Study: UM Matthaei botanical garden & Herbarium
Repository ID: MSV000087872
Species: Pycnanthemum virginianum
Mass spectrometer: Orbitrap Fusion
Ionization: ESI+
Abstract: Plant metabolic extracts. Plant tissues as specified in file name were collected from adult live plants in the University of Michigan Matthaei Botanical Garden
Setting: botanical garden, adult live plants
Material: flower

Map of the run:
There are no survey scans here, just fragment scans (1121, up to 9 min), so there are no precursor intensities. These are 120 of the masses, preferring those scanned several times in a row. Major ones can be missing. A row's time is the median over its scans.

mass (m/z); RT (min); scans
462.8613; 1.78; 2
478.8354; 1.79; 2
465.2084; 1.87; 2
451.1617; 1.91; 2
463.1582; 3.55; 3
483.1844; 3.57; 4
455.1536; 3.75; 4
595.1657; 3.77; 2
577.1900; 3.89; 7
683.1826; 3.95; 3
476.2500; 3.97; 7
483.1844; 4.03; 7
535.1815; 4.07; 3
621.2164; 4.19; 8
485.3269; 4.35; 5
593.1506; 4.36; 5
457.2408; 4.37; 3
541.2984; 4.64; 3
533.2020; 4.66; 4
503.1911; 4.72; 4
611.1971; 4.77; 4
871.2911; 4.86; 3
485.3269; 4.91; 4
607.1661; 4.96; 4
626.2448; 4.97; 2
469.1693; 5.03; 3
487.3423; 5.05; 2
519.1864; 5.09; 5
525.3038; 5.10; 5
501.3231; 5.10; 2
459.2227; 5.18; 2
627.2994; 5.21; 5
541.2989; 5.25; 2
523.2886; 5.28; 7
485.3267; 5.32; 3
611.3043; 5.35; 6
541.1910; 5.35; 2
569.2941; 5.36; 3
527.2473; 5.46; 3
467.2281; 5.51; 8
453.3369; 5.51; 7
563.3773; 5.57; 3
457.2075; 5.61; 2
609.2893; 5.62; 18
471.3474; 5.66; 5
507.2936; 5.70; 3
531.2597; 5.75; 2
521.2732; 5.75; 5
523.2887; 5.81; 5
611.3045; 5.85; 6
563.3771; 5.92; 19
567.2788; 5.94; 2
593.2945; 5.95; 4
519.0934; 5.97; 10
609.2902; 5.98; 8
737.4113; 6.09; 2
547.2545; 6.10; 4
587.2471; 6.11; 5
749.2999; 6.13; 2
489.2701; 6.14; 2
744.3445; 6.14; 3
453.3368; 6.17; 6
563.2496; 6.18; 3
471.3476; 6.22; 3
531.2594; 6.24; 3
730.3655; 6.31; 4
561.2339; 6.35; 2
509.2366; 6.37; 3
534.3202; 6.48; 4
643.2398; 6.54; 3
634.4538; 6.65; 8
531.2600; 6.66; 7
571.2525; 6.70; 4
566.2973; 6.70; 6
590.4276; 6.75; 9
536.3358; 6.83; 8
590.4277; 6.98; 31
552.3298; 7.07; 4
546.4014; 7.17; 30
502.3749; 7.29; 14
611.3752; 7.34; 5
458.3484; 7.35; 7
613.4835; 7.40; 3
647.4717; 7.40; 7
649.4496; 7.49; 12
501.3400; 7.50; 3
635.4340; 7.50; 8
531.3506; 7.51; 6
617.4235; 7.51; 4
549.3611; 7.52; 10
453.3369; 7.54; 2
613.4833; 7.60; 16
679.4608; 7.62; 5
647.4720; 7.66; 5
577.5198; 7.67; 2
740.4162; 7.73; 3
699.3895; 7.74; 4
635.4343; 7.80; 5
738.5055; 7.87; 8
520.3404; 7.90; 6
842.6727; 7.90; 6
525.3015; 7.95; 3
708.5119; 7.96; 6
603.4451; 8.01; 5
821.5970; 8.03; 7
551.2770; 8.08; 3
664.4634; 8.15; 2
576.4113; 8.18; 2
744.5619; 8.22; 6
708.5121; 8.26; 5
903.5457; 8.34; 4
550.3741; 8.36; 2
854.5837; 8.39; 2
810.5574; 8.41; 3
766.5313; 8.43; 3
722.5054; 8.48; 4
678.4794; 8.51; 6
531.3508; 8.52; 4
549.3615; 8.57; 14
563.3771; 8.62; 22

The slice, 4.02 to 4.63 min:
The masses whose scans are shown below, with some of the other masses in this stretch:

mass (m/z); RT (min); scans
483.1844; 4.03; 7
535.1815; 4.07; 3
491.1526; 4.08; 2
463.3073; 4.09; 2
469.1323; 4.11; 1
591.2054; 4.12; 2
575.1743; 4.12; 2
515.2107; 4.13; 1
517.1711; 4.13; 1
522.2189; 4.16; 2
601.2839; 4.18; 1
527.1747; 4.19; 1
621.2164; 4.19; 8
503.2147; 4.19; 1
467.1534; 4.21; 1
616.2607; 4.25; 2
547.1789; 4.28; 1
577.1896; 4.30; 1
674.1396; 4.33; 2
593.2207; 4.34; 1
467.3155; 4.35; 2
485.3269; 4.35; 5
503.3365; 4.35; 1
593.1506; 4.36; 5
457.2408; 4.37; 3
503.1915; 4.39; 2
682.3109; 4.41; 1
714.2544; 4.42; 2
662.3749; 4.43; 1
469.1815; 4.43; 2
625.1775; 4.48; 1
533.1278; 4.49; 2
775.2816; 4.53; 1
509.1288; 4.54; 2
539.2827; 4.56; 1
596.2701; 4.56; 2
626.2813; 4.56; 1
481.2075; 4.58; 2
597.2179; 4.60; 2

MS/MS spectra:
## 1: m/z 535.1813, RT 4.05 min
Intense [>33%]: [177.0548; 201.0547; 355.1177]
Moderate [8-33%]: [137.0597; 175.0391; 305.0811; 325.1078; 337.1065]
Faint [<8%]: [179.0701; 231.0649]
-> Composition C26H31O12+; not identified further.
Peak assignments:
- 355.1177 C20H19O6+ loss of C6H12O6
- 337.1065 C20H17O5+ loss of C6H14O7
- 325.1078 C19H17O5+
- 231.0649 C13H11O4+
- 201.0547 C12H9O3+
- 179.0701 C10H11O3+
- 177.0548 C10H9O3+
- 175.0391 C10H7O3+
- 137.0597 C8H9O2+

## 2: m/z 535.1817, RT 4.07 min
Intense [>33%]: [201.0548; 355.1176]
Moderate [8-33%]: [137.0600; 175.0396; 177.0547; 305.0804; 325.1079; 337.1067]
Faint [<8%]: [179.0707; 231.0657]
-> Ion C26H31O12+, likely [M+H]+ of C26H30O12; structure open.
Peak assignments:
- 355.1176 C20H19O6+ loss of C6H12O6
- 337.1067 C20H17O5+ loss of C6H14O7
- 325.1079 C19H17O5+
- 231.0657 C13H11O4+
- 201.0548 C12H9O3+
- 179.0707 C10H11O3+
- 177.0547 C10H9O3+
- 175.0396 C10H7O3+
- 137.0600 C8H9O2+

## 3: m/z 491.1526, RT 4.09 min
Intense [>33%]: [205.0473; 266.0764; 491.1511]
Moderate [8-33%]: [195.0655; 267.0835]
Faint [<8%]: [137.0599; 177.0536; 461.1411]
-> Ion C22H28NaO11+, likely [M+Na]+ of C22H28O11; structure open.
Peak assignments:
- 491.1511 precursor
- 461.1411 C21H26NaO10+ loss of CH2O
- 267.0835 C11H16NaO6+
- 266.0764 C11H15NaO6+•
- 205.0473 C9H10NaO4+
- 195.0655 C10H11O4+
- 137.0599 C8H9O2+
Structure candidates for C22H28O11 [M+Na]+, most likely first:
- COc1cc(C(=O)C(CO)Oc2c(OC)cc(C(O)C(O)CO)cc2OC)cc(OC)c1O (in silico) (19%)
- something else (81%)

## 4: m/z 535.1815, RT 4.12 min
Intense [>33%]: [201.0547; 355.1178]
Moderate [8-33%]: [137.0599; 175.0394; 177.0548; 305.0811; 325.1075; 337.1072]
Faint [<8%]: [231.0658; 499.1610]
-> Ion C26H31O12+, likely [M+H]+ of C26H30O12; structure open.
Peak assignments:
- 499.1610 C26H27O10+ loss of 2 H2O
- 355.1178 C20H19O6+ loss of C6H12O6
- 337.1072 C20H17O5+ loss of C6H14O7
- 325.1075 C19H17O5+
- 231.0658 C13H11O4+
- 201.0547 C12H9O3+
- 177.0548 C10H9O3+
- 175.0394 C10H7O3+
- 137.0599 C8H9O2+

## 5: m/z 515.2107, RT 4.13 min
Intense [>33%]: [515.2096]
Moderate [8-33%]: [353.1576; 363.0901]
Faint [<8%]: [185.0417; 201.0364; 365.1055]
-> Ion C22H36NaO12+, likely [M+Na]+ of C22H36O12; structure open.
Peak assignments:
- 515.2096 precursor
- 365.1055 C12H22NaO11+ loss of C10H14O
- 363.0901 C12H20NaO11+ loss of C10H16O
- 353.1576 C16H26NaO7+ loss of C6H10O5
- 201.0364 C6H10NaO6+
- 185.0417 C6H10NaO5+

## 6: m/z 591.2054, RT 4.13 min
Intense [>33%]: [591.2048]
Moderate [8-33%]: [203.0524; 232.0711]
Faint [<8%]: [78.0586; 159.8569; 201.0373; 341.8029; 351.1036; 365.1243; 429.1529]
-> [M+Na]+ of C27H36O13; a weak lead is Guaiacylglycerol beta-sinapyl ether 7-O-glucoside, COc1cc(C(OC2OC(CO)C(O)C(O)C2O)C(CO)Oc2c(OC)cc(C=CCO)cc2OC)ccc1O or something close to it. A better scan would help confirm this.
Peak assignments:
- 591.2048 precursor
- 429.1529 C21H26NaO8+ loss of C6H10O5
- 365.1243 C18H21O8+
- 232.0711 C11H13NaO4+•
- 203.0524 C6H12NaO6+
- 201.0373 C6H10NaO6+

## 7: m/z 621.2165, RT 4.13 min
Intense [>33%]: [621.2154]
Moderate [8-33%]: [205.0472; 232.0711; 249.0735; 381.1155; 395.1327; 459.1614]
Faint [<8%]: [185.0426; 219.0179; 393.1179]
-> Ion C28H38NaO14+, likely [M+Na]+ of C28H38O14; structure open.
Peak assignments:
- 621.2154 precursor
- 395.1327 C17H24NaO9+
- 393.1179 C19H21O9+
- 381.1155 C16H22NaO9+
- 249.0735 C11H14NaO5+
- 232.0711 C11H13NaO4+•
- 205.0472 C9H10NaO4+
- 185.0426 C6H10NaO5+
Structure candidates for C28H38O14 [M+Na]+, most likely first:
- COc1cc(C=CCO)cc(OC)c1OC(CO)C(O)c1cc(OC)c(OC2OC(CO)C(O)C(O)C2O)c(OC)c1 (44%)
- COc1cc(C(O)C(COC2OC(CO)C(O)C(O)C2O)Oc2c(OC)cc(CC=CO)cc2OC)cc(OC)c1O (4%)
- COc1cc(OC(CO)C(O)c2cc(OC)c(OC3OC(CO)C(O)C(O)C3O)c(OC)c2)c(OC)cc1C=CCO (4%)
- something else (48%)

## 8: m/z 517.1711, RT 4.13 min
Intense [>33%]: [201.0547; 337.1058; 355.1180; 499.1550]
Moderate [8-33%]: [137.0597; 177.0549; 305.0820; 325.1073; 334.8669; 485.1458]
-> Elutes with scan 2, and the two masses fit one molecule, C26H30O12, as [M+H]+ there and [M+H-H2O]+ here. The ion is then C26H29O11+.
Peak assignments:
- 485.1458 C25H25O10+ loss of CH4O
- 355.1180 C20H19O6+ loss of C6H10O5
- 325.1073 C19H17O5+ loss of C7H12O6
- 305.0820 C19H13O4+
- 201.0547 C12H9O3+
- 177.0549 C10H9O3+
- 137.0597 C8H9O2+

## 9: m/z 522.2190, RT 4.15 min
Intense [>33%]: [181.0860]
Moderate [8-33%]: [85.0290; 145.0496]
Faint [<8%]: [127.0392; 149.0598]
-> [M+NH4]+ of C22H32O13; a weak lead is C=CCc1cc(OC)c(OC2OC(CO)C(O)C(O)C2O)c(OC2OC(CO)C(O)C(O)C2O)c1 or something close to it.
Peak assignments:
- 181.0860 C10H13O3+
- 149.0598 C9H9O2+
- 145.0496 C6H9O4+
- 127.0392 C6H7O3+
- 85.0290 C4H5O2+

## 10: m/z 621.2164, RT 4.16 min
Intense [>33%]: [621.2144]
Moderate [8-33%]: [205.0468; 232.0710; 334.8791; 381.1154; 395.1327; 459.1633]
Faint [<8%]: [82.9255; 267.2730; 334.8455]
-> Composition C28H38NaO14+; not identified further.
Peak assignments:
- 621.2144 precursor
- 459.1633 C22H28NaO9+ loss of C6H10O5
- 395.1327 C17H24NaO9+
- 381.1154 C16H22NaO9+
- 232.0710 C11H13NaO4+•
- 205.0468 C9H10NaO4+

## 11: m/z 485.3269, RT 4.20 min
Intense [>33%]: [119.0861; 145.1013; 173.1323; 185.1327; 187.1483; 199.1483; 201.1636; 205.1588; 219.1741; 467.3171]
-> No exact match. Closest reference: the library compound, C=C(C)C1CCC2(C(=O)O)CCC3(C)C(CCC4C5(C)CCC(=O)C(C)(C)C5C(O)CC43C)C12 ([M+H]+ 471.3469), shifted by +13.9793 (+O -H2). That gives C30H44O5 ([M+H]+). The formula is firmer than the structure.
Peak assignments:
- 467.3171 C30H43O4+ loss of H2O
- 219.1741 C15H23O+
- 205.1588 C14H21O+
- 201.1636 C15H21+
- 199.1483 C15H19+
- 187.1483 C14H19+
- 185.1327 C14H17+
- 173.1323 C13H17+
- 145.1013 C11H13+
- 119.0861 C9H11+

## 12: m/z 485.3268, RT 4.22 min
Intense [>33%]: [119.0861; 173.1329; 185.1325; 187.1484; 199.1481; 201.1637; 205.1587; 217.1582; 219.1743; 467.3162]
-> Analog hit: a known compound | C=C(C)C1CCC2(C(=O)O)CCC3(C)C(CCC4C5(C)CCC(=O)C(C)(C)C5C(O)CC43C)C12 | [M+H]+ | delta +13.9793 | +O -H2. Formula C30H44O5, [M+H]+. Likely change: CH2 oxidized to a carbonyl. The formula is firmer than the structure.
Peak assignments:
- 467.3162 C30H43O4+ loss of H2O
- 219.1743 C15H23O+
- 217.1582 C15H21O+
- 205.1587 C14H21O+
- 201.1637 C15H21+
- 199.1481 C15H19+
- 187.1484 C14H19+
- 185.1325 C14H17+
- 173.1329 C13H17+
- 119.0861 C9H11+

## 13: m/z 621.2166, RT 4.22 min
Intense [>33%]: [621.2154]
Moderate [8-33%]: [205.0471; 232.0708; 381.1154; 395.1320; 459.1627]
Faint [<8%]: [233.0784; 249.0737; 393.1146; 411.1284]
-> Ion C28H38NaO14+, likely [M+Na]+ of C28H38O14; structure open.
Peak assignments:
- 621.2154 precursor
- 459.1627 C22H28NaO9+ loss of C6H10O5
- 411.1284 C19H23O10+
- 395.1320 C17H24NaO9+
- 381.1154 C16H22NaO9+
- 249.0737 C11H14NaO5+
- 233.0784 C11H14NaO4+
- 232.0708 C11H13NaO4+•
- 205.0471 C9H10NaO4+
Structure candidates for C28H38O14 [M+Na]+, most likely first:
- COc1cc(C=CCO)cc(OC)c1OC(CO)C(O)c1cc(OC)c(OC2OC(CO)C(O)C(O)C2O)c(OC)c1 (44%)
- COc1cc(C(O)C(COC2OC(CO)C(O)C(O)C2O)Oc2c(OC)cc(CC=CO)cc2OC)cc(OC)c1O (4%)
- COc1cc(OC(CO)C(O)c2cc(OC)c(OC3OC(CO)C(O)C(O)C3O)c(OC)c2)c(OC)cc1C=CCO (4%)
- something else (48%)

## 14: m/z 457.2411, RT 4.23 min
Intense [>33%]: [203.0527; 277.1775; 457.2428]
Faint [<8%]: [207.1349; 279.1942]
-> Ion C21H38NaO9+, likely [M+Na]+ of C21H38O9; structure open.
Peak assignments:
- 457.2428 precursor
- 279.1942 C15H28NaO3+ loss of C6H10O6
- 277.1775 C15H26NaO3+ loss of C6H12O6
- 207.1349 C11H20NaO2+
- 203.0527 C6H12NaO6+

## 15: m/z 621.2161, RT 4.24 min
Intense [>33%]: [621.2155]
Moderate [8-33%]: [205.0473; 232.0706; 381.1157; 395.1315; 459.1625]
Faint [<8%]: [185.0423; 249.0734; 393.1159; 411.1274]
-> Ion C28H38NaO14+, likely [M+Na]+ of C28H38O14; structure open.
Peak assignments:
- 621.2155 precursor
- 459.1625 C22H28NaO9+ loss of C6H10O5
- 411.1274 C17H24NaO10+
- 395.1315 C17H24NaO9+
- 393.1159 C17H22NaO9+
- 381.1157 C16H22NaO9+
- 249.0734 C11H14NaO5+
- 232.0706 C11H13NaO4+•
- 205.0473 C9H10NaO4+
- 185.0423 C6H10NaO5+
Structure candidates for C28H38O14 [M+Na]+, most likely first:
- COc1cc(C=CCO)cc(OC)c1OC(CO)C(O)c1cc(OC)c(OC2OC(CO)C(O)C(O)C2O)c(OC)c1 (44%)
- COc1cc(C(O)C(COC2OC(CO)C(O)C(O)C2O)Oc2c(OC)cc(CC=CO)cc2OC)cc(OC)c1O (4%)
- COc1cc(OC(CO)C(O)c2cc(OC)c(OC3OC(CO)C(O)C(O)C3O)c(OC)c2)c(OC)cc1C=CCO (4%)
- something else (48%)

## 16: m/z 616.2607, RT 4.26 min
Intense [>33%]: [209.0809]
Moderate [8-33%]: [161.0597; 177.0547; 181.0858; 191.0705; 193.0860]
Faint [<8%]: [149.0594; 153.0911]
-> Comes out with scan 7, and together they fit one molecule, C28H38O14, as [M+Na]+ there and [M+NH4]+ here. [M+NH4]+ of C28H38O14; a weak lead is COc1cc(C=CCO)cc(OC)c1OC(CO)C(O)c1cc(OC)c(OC2OC(CO)C(O)C(O)C2O)c(OC)c1 or something close to it.
Peak assignments:
- 209.0809 C11H13O4+
- 193.0860 C11H13O3+
- 191.0705 C11H11O3+
- 181.0858 C10H13O3+
- 177.0547 C10H9O3+
- 161.0597 C10H9O2+
- 153.0911 C9H13O2+
- 149.0594 C9H9O2+
Structure candidates for C28H38O14 [M+NH4]+, most likely first:
- COc1cc(C=CCO)cc(OC)c1OC(CO)C(O)c1cc(OC)c(OC2OC(CO)C(O)C(O)C2O)c(OC)c1 (11%)
- COc1cc(C(O)C(COC2OC(CO)C(O)C(O)C2O)Oc2c(OC)cc(C=CCO)cc2OC)cc(OC)c1O (9%)
- COc1cc(C(O)C(CO)Oc2c(OC)cc(C=CCOC3OC(CO)C(O)C(O)C3O)cc2OC)cc(OC)c1O (4%)
- COc1cc(C(O)C(COC2C(O)OC(CO)C(O)C2O)Oc2c(OC)cc(C=CCO)cc2OC)cc(OC)c1O (3%)
- something else (73%)

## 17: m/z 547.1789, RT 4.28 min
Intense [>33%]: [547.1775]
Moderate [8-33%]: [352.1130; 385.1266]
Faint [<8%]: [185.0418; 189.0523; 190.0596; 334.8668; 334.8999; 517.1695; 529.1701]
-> Ion C25H32NaO12+, likely [M+Na]+ of C25H32O12; structure open.
Peak assignments:
- 547.1775 precursor
- 529.1701 C25H30NaO11+ loss of H2O
- 517.1695 C24H30NaO11+ loss of CH2O
- 385.1266 C19H22NaO7+ loss of C6H10O5
- 352.1130 C15H21NaO8+•
- 190.0596 C9H11NaO3+•
- 189.0523 C9H10NaO3+
- 185.0418 C6H10NaO5+
Structure candidates for C25H32O12 [M+Na]+, most likely first:
- COc1cc(C(=O)C(CO)Oc2ccc(CCCO)cc2OC2OC(CO)C(O)C(O)C2O)ccc1O (in silico) (17%)
- something else (83%)

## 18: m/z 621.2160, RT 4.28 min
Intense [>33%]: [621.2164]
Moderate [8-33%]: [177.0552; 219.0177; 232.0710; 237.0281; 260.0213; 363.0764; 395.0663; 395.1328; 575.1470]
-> Elutes with scan 16, and together they fit one molecule, C28H38O14, as [M+NH4]+ there and [M+Na]+ here. That would make the ion C28H38NaO14+.

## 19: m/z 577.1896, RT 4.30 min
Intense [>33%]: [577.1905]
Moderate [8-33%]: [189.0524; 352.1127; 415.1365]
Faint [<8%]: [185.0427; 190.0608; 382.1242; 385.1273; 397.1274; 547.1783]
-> Ion C26H34NaO13+, likely [M+Na]+ of C26H34O13; structure open.
Peak assignments:
- 577.1905 precursor
- 547.1783 C25H32NaO12+ loss of CH2O
- 415.1365 C20H24NaO8+ loss of C6H10O5
- 397.1274 C20H22NaO7+ loss of C6H12O6
- 385.1273 C19H22NaO7+ loss of C7H12O6
- 382.1242 C16H23NaO9+•
- 352.1127 C15H21NaO8+•
- 190.0608 C9H11NaO3+•
- 189.0524 C9H10NaO3+
- 185.0427 C6H10NaO5+

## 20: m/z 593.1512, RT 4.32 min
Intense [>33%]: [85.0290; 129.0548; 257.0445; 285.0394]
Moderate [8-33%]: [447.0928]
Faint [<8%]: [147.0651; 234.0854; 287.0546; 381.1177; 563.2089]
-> Ion C27H29O15+, likely [M+H]+ of C27H28O15; structure open.
Peak assignments:
- 447.0928 C21H19O11+ loss of C6H10O4
- 381.1177 C18H21O9+
- 287.0546 C15H11O6+
- 285.0394 C15H9O6+
- 257.0445 C14H9O5+
- 147.0651 C6H11O4+
- 129.0548 C6H9O3+
- 85.0290 C4H5O2+
Structure candidates for C27H28O15 [M+H]+, most likely first:
- CC1OC(OCC2OC(Oc3ccc4c(c3)oc3c5ccc(O)c(O)c5oc(=O)c43)C(O)C(O)C2O)C(O)C(O)C1O (in silico) (9%)
- CC1OC(OC2C(Oc3ccc4c(c3)oc3c5ccc(O)c(O)c5oc(=O)c43)OC(CO)C(O)C2O)C(O)C(O)C1O (in silico) (3%)
- something else (88%)

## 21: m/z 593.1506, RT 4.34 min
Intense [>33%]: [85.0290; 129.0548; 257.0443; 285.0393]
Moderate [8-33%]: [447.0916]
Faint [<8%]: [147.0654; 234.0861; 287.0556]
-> Ion C27H29O15+, likely [M+H]+ of C27H28O15; structure open.
Peak assignments:
- 447.0916 C21H19O11+ loss of C6H10O4
- 287.0556 C15H11O6+
- 285.0393 C15H9O6+
- 257.0443 C14H9O5+
- 147.0654 C6H11O4+
- 129.0548 C6H9O3+
- 85.0290 C4H5O2+
Structure candidates for C27H28O15 [M+H]+, most likely first:
- CC1OC(OCC2OC(Oc3ccc4c(c3)oc3c5ccc(O)c(O)c5oc(=O)c43)C(O)C(O)C2O)C(O)C(O)C1O (in silico) (9%)
- CC1OC(OC2C(Oc3ccc4c(c3)oc3c5ccc(O)c(O)c5oc(=O)c43)OC(CO)C(O)C2O)C(O)C(O)C1O (in silico) (3%)
- something else (88%)

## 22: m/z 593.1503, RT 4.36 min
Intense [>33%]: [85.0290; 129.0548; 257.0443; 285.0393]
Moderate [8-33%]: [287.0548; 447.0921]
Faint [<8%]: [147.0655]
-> Ion C27H29O15+, likely [M+H]+ of C27H28O15; structure open.
Peak assignments:
- 447.0921 C21H19O11+ loss of C6H10O4
- 287.0548 C15H11O6+
- 285.0393 C15H9O6+
- 257.0443 C14H9O5+
- 147.0655 C6H11O4+
- 129.0548 C6H9O3+
- 85.0290 C4H5O2+
Structure candidates for C27H28O15 [M+H]+, most likely first:
- CC1OC(OCC2OC(Oc3ccc4c(c3)oc3c5ccc(O)c(O)c5oc(=O)c43)C(O)C(O)C2O)C(O)C(O)C1O (in silico) (9%)
- CC1OC(OC2C(Oc3ccc4c(c3)oc3c5ccc(O)c(O)c5oc(=O)c43)OC(CO)C(O)C2O)C(O)C(O)C1O (in silico) (3%)
- something else (88%)

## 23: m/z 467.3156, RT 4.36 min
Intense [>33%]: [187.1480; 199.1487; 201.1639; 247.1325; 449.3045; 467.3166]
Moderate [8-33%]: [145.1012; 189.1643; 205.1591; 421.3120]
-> Appears at about the same time as scan 11, and the two masses fit one molecule, C30H44O5, as [M+H]+ there and [M+H-H2O]+ here. That would make the ion C30H43O4+.
Peak assignments:
- 467.3166 precursor
- 449.3045 C30H41O3+ loss of H2O
- 205.1591 C14H21O+
- 201.1639 C15H21+
- 199.1487 C15H19+
- 189.1643 C14H21+
- 187.1480 C14H19+
- 145.1012 C11H13+

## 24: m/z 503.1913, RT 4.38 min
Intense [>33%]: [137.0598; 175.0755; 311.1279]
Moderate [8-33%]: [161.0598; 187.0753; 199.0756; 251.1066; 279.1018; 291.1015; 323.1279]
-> Composition C26H31O10+; not identified further.
Peak assignments:
- 323.1279 C20H19O4+ loss of C6H12O6
- 311.1279 C19H19O4+ loss of C7H12O6
- 291.1015 C19H15O3+
- 279.1018 C18H15O3+
- 251.1066 C17H15O2+
- 199.0756 C13H11O2+
- 187.0753 C12H11O2+
- 175.0755 C11H11O2+
- 161.0598 C10H9O2+
- 137.0598 C8H9O2+

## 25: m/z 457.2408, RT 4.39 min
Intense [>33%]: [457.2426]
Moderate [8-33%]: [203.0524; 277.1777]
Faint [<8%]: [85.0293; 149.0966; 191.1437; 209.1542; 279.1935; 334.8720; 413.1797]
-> Composition C21H38NaO9+; not identified further. A better scan would help confirm this.
Peak assignments:
- 457.2426 precursor
- 413.1797 C18H30NaO9+ loss of C3H8
- 279.1935 C15H28NaO3+ loss of C6H10O6
- 277.1777 C15H26NaO3+ loss of C6H12O6
- 209.1542 C13H21O2+
- 203.0524 C6H12NaO6+
- 191.1437 C13H19O+
- 149.0966 C10H13O+
- 85.0293 C4H5O2+

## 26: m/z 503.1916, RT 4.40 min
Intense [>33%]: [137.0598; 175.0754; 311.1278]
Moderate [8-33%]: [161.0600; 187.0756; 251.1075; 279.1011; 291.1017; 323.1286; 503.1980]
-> Composition C26H31O10+; not identified further.
Peak assignments:
- 323.1286 C20H19O4+ loss of C6H12O6
- 311.1278 C19H19O4+ loss of C7H12O6
- 291.1017 C19H15O3+
- 279.1011 C18H15O3+
- 251.1075 C17H15O2+
- 187.0756 C12H11O2+
- 175.0754 C11H11O2+
- 161.0600 C10H9O2+
- 137.0598 C8H9O2+

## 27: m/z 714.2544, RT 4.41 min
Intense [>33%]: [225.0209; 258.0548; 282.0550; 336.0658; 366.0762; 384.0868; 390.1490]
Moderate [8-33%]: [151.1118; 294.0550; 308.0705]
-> Losses from the precursor: C12H20O10 to 390.1490. By mass alone: 151.1118 C10H15O+. Tentative formulas, best first: C31H44N3O14S+, score 0.26. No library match.

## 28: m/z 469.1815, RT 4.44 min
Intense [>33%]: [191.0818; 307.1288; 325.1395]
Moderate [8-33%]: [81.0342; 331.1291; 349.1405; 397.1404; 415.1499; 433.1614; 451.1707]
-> Best ion formula, uncertain: C21H29N2O10+.
Peak assignments:
- 451.1707 C21H27N2O9+ loss of H2O
- 433.1614 C21H25N2O8+ loss of 2 H2O
- 415.1499 C21H23N2O7+ loss of 3 H2O
- 397.1404 C21H21N2O6+
- 349.1405 C17H21N2O6+ loss of C4H8O4
- 331.1291 C17H19N2O5+ loss of C4H10O5
- 325.1395 C15H21N2O6+ loss of C6H8O4
- 307.1288 C15H19N2O5+ loss of C6H10O5
- 191.0818 C10H11N2O2+
- 81.0342 C5H5O+

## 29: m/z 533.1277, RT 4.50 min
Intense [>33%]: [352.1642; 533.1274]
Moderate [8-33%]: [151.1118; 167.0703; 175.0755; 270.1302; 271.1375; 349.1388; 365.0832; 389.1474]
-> Ion C23H26NaO13+, likely [M+Na]+ of C23H26O13; structure open. A better scan would help confirm this.
Peak assignments:
- 533.1274 precursor
- 175.0755 C11H11O2+
- 167.0703 C9H11O3+
- 151.1118 C10H15O+

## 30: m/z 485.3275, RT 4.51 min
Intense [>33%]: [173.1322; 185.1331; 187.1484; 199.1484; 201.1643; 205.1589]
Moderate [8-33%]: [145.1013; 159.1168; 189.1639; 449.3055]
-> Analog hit: a known compound | C=C(C)C1CCC2(C(=O)O)CCC3(C)C(CCC4C5(C)CCC(=O)C(C)(C)C5C(O)CC43C)C12 | [M+H]+ | delta +13.9793 | +O -H2. Formula C30H44O5, [M+H]+. The scaffold is a hypothesis.
Peak assignments:
- 449.3055 C30H41O3+ loss of 2 H2O
- 205.1589 C14H21O+
- 201.1643 C15H21+
- 199.1484 C15H19+
- 189.1639 C14H21+
- 187.1484 C14H19+
- 185.1331 C14H17+
- 173.1322 C13H17+
- 159.1168 C12H15+
- 145.1013 C11H13+

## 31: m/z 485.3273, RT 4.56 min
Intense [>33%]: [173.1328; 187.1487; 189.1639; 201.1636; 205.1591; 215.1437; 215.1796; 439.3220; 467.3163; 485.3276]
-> Level 3: related to the [M+H]+ ion of a known compound, C=C(C)C1CCC2(C(=O)O)CCC3(C)C(CCC4C5(C)CCC(=O)C(C)(C)C5C(O)CC43C)C12, with +O -H2 (+13.9793 Da). That gives C30H44O5 ([M+H]+). The formula is firmer than the structure.
Peak assignments:
- 485.3276 precursor
- 467.3163 C30H43O4+ loss of H2O
- 215.1796 C16H23+
- 215.1437 C15H19O+
- 205.1591 C14H21O+
- 201.1636 C15H21+
- 189.1639 C14H21+
- 187.1487 C14H19+
- 173.1328 C13H17+

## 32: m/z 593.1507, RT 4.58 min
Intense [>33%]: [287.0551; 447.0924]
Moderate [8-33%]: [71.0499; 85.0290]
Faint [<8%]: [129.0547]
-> Ion C27H29O15+, likely [M+H]+ of C27H28O15; structure open.
Peak assignments:
- 447.0924 C21H19O11+ loss of C6H10O4
- 287.0551 C15H11O6+
- 129.0547 C6H9O3+
- 85.0290 C4H5O2+
- 71.0499 C4H7O+

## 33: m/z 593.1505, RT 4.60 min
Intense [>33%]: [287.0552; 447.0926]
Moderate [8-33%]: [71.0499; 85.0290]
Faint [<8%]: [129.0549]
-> Ion C27H29O15+, likely [M+H]+ of C27H28O15; structure open.
Peak assignments:
- 447.0926 C21H19O11+ loss of C6H10O4
- 287.0552 C15H11O6+
- 129.0549 C6H9O3+
- 85.0290 C4H5O2+
- 71.0499 C4H7O+

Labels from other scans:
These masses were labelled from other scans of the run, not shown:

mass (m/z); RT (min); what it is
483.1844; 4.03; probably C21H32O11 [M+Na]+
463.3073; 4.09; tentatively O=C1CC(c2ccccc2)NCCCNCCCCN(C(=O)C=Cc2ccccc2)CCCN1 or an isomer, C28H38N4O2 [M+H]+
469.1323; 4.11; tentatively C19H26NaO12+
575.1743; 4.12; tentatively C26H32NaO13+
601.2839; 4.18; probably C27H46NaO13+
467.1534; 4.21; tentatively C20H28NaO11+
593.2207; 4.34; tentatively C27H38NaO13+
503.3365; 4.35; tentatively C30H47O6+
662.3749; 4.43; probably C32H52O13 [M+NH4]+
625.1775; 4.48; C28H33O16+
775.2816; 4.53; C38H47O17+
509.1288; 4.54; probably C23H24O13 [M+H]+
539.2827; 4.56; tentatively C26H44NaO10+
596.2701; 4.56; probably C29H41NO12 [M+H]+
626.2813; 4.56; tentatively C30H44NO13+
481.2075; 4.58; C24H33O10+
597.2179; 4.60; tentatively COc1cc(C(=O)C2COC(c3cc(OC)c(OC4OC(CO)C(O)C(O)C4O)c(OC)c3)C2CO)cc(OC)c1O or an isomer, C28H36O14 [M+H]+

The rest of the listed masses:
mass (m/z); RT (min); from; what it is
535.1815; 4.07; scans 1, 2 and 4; probably C26H30O12 [M+H]+
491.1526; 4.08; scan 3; probably C22H28O11 [M+Na]+
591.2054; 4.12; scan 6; tentatively Guaiacylglycerol beta-sinapyl ether 7-O-glucoside or an isomer, C27H36O13 [M+Na]+
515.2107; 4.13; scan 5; probably C22H36O12 [M+Na]+
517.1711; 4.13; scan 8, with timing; probably [M+H-H2O]+ of the molecule that gives 535.1815 (C26H30O12)
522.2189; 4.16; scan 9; tentatively C=CCc1cc(OC)c(OC2OC(CO)C(O)C(O)C2O)c(OC2OC(CO)C(O)C(O)C2O)c1 or an isomer, C22H32O13 [M+NH4]+
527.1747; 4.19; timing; probably [M+Na]+ of the molecule that gives 522.2189 (C22H32O13)
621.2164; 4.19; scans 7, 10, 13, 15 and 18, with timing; probably [M+Na]+ of the molecule that gives 616.2607 (C28H38O14)
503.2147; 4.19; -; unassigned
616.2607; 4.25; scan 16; tentatively COc1cc(C=CCO)cc(OC)c1OC(CO)C(O)c1cc(OC)c(OC2OC(CO)C(O)C(O)C2O)c(OC)c1 or an isomer, C28H38O14 [M+NH4]+
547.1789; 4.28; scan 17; probably C25H32O12 [M+Na]+
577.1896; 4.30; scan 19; probably C26H34O13 [M+Na]+
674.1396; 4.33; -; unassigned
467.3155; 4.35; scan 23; probably C30H42O4 [M+H]+
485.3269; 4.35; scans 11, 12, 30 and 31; probably C30H44O5 [M+H]+
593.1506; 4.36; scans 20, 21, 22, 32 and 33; probably C27H28O15 [M+H]+
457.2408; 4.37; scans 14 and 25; probably C21H38O9 [M+Na]+
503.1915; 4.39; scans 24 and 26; C26H31O10+
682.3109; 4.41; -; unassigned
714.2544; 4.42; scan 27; unassigned
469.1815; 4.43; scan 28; tentatively C21H29N2O10+
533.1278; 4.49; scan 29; probably C23H26O13 [M+Na]+

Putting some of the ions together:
- At 4.07 min, 2 masses probably come from one molecule, C26H30O12: 535.1815 [M+H]+ and 517.1711 [M+H-H2O]+.
- At 4.16 min, 2 masses probably come from one molecule, tentatively C=CCc1cc(OC)c(OC2OC(CO)C(O)C(O)C2O)c(OC2OC(CO)C(O)C(O)C2O)c1 or an isomer (C22H32O13): 522.2189 [M+NH4]+ and 527.1747 [M+Na]+.
- At 4.25 min, 2 masses probably come from one molecule, tentatively COc1cc(C=CCO)cc(OC)c1OC(CO)C(O)c1cc(OC)c(OC2OC(CO)C(O)C(O)C2O)c(OC)c1 or an isomer (C28H38O14): 616.2607 [M+NH4]+ and 621.2164 [M+Na]+.